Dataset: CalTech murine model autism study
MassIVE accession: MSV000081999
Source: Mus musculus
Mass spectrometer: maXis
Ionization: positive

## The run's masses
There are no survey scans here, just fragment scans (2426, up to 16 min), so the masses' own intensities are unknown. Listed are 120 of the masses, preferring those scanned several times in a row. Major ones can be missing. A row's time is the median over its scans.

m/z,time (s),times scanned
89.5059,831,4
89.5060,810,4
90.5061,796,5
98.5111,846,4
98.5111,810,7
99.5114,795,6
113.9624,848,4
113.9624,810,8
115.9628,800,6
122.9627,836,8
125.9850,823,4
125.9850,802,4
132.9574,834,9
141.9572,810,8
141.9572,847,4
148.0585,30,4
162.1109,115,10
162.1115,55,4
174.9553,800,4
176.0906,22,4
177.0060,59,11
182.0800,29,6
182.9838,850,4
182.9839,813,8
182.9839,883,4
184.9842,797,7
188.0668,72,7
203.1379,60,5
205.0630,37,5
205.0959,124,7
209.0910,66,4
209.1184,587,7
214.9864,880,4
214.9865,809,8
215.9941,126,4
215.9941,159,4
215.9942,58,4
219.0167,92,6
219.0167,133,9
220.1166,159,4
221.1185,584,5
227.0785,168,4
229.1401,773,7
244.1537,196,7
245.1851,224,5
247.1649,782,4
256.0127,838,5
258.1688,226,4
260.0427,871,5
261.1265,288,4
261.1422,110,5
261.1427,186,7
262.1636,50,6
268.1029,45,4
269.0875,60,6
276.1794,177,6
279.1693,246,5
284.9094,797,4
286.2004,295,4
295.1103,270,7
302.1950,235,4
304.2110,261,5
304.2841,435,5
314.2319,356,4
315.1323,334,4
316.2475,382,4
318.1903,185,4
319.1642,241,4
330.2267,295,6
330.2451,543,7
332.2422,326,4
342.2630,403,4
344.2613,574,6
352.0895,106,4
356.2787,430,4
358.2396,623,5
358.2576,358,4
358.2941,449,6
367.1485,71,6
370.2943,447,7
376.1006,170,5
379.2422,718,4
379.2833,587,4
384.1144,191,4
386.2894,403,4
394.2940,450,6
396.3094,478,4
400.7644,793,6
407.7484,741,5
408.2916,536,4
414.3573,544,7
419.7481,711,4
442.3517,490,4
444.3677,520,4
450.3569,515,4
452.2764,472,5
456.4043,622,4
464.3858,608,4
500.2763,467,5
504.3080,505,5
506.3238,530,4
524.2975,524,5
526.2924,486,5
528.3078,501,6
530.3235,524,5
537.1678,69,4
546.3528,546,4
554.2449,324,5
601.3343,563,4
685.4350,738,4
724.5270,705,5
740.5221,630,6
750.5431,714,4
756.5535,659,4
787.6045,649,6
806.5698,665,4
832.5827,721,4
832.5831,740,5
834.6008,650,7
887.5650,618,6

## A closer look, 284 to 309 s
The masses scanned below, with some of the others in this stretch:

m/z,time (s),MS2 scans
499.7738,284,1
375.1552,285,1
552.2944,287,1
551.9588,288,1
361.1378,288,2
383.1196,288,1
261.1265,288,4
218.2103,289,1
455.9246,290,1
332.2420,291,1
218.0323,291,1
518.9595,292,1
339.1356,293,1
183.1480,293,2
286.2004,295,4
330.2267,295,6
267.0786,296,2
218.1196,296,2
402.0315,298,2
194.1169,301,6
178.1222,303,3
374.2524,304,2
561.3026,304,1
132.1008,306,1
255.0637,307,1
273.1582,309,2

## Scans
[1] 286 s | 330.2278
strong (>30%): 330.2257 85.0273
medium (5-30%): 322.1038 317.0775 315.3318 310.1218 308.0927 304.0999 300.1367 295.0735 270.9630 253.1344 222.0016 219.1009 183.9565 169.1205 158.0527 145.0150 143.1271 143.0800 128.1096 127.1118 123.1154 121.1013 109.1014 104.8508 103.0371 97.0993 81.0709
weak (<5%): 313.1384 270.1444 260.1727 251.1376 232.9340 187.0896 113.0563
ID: Best ion formula, uncertain: C17H32NO5+.

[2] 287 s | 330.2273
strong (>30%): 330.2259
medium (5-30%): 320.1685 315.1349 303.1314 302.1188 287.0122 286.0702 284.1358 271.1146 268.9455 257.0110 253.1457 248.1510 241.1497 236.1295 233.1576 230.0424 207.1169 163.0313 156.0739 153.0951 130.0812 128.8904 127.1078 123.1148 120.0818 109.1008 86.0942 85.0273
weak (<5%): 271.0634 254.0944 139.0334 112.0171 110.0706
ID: Best ion formula, uncertain: C17H32NO5+.

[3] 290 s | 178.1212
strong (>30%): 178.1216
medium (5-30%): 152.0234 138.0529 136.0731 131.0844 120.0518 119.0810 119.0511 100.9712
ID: Best ion formula, uncertain: C11H16NO+. This scan alone may not settle the call.

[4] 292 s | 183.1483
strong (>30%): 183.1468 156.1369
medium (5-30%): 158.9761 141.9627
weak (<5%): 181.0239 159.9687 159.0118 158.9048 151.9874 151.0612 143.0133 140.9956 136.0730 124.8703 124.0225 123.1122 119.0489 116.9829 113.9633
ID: Ion C10H19N2O+, likely [M+H]+ of C10H18N2O; structure open. This scan alone may not settle the call.
Peaks:
  156.1369 C9H18NO+
  183.1468 precursor

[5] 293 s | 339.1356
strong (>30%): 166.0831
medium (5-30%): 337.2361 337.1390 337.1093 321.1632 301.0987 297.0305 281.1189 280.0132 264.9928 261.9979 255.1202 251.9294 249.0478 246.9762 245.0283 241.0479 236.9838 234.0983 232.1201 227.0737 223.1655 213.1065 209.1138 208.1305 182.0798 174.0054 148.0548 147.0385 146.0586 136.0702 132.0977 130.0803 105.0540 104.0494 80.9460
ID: Small ions: 105.0540 C4H9O3+, 104.0494 C7H6N+.

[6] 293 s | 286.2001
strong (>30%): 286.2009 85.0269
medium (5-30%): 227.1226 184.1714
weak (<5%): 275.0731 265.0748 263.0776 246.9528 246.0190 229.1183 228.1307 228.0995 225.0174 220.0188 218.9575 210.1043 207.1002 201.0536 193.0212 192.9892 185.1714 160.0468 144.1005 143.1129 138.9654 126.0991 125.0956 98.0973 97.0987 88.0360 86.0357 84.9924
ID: Composition C15H28NO4+; not identified further. Class: Fatty Acyls. This scan alone may not settle the call.
Peaks:
  84.9924 C3HO3+
  85.0269 C4H5O2+
  125.0956 C8H13O+
  144.1005 C7H14NO2+
  286.2009 precursor

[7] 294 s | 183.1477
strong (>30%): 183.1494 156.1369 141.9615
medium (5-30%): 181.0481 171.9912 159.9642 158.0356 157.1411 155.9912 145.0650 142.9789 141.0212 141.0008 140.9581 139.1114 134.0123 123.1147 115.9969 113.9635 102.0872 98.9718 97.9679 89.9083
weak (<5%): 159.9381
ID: Composition C10H19N2O+; not identified further. This scan alone may not settle the call.

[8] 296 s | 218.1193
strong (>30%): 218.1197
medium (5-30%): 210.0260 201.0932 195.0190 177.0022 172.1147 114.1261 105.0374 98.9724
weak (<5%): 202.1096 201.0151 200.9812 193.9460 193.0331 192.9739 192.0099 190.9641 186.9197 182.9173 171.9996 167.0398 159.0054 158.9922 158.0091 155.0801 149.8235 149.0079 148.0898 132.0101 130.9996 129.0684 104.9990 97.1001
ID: Best ion formula, uncertain: C10H20NO2S+. This scan alone may not settle the call.

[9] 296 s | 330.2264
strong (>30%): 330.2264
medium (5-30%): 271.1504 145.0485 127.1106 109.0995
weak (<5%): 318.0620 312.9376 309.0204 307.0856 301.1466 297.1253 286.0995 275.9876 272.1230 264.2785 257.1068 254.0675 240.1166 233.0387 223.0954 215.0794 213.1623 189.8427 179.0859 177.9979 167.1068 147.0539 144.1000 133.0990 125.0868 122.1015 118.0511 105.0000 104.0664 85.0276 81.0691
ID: Ion C17H32NO5+, likely [M+H]+ of C17H31NO5; structure open.
Peaks:
  81.0691 C6H9+
  85.0276 C4H5O2+
  109.0995 C8H13+
  127.1106 C8H15O+
  144.1000 C7H14NO2+
  145.0485 C6H9O4+
  167.1068 C10H15O2+
  213.1623 C16H21+
  271.1504 C14H23O5+
  330.2264 precursor

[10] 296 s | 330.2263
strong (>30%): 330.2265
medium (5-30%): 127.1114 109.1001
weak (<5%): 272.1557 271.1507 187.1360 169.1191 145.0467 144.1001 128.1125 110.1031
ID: Composition C17H32NO5+; not identified further.
Peaks:
  109.1001 C8H13+
  127.1114 C8H15O+
  144.1001 C7H14NO2+
  271.1507 C14H23O5+
  330.2265 precursor

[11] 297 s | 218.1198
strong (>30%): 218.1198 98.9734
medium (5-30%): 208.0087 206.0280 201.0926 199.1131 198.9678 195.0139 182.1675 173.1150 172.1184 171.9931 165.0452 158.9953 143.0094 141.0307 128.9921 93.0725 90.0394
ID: Best ion formula, uncertain: C10H20NO2S+. This scan alone may not settle the call.

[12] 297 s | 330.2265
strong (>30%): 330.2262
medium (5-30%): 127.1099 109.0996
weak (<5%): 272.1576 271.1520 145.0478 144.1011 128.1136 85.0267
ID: Ion C17H32NO5+, likely [M+H]+ of C17H31NO5; structure open.
Peaks:
  85.0267 C4H5O2+
  109.0996 C8H13+
  127.1099 C8H15O+
  144.1011 C7H14NO2+
  145.0478 C6H9O4+
  271.1520 C14H23O5+
  330.2262 precursor

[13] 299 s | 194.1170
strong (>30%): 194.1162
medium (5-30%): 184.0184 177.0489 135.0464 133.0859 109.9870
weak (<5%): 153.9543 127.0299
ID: Best ion formula, uncertain: C11H16NO2+.

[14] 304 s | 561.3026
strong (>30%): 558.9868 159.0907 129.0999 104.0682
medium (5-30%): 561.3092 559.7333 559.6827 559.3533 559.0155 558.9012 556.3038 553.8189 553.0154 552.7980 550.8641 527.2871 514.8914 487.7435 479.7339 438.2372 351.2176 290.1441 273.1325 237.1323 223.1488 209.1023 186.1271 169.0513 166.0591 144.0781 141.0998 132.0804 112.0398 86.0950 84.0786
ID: Best ion formula, uncertain: C27H41N6O7+.
Peaks:
  86.0950 C5H12N+
  112.0398 C5H6NO2+
  132.0804 C9H10N+
  159.0907 C10H11N2+
  166.0591 C7H8N3O2+
  169.0513 C11H7NO+•
  186.1271 C13H16N+
  209.1023 C9H13N4O2+
  223.1488 C6H19N6O3+
  290.1441 C10H20N5O5+
  351.2176 C21H27N4O+
  438.2372 C25H32N3O4+

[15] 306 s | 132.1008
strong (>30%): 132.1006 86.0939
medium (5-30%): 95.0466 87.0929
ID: Composition C6H14NO2+; not identified further. This scan alone may not settle the call.

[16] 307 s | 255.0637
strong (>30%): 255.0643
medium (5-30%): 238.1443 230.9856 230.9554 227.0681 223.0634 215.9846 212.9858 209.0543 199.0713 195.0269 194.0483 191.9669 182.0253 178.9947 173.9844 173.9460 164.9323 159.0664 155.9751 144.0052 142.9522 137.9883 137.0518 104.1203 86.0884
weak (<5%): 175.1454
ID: Best ion formula, uncertain: C15H11O4+. This scan alone may not settle the call.

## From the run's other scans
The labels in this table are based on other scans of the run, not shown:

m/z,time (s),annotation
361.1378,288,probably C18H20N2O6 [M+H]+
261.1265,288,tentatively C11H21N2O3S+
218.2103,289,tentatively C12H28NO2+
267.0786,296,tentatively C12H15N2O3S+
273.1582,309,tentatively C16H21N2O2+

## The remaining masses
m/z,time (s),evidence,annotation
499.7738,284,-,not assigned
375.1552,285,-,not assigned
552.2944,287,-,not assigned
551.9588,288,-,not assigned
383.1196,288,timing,probably [M+Na]+ of the molecule that gives 361.1378 (C18H20N2O6)
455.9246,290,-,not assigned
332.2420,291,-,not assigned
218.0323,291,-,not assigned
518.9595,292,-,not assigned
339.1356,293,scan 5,not assigned
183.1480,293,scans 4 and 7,probably C10H18N2O [M+H]+
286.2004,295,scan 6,probably C15H28NO4+
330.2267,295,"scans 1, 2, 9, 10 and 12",probably C17H31NO5 [M+H]+
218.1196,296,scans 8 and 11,tentatively C10H20NO2S+
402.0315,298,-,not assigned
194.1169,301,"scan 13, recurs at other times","tentatively C11H16NO2+ (perhaps background, or a peak's tail)"
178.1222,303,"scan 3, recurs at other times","tentatively C11H16NO+ (perhaps background, or a peak's tail)"
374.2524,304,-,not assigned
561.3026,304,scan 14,tentatively C27H41N6O7+
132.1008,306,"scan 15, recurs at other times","probably C6H14NO2+ (perhaps background, or a peak's tail)"
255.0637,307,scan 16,tentatively C15H11O4+

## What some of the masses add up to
- At 288 s, 2 masses probably come from one molecule, C18H20N2O6: 361.1378 [M+H]+ and 383.1196 [M+Na]+.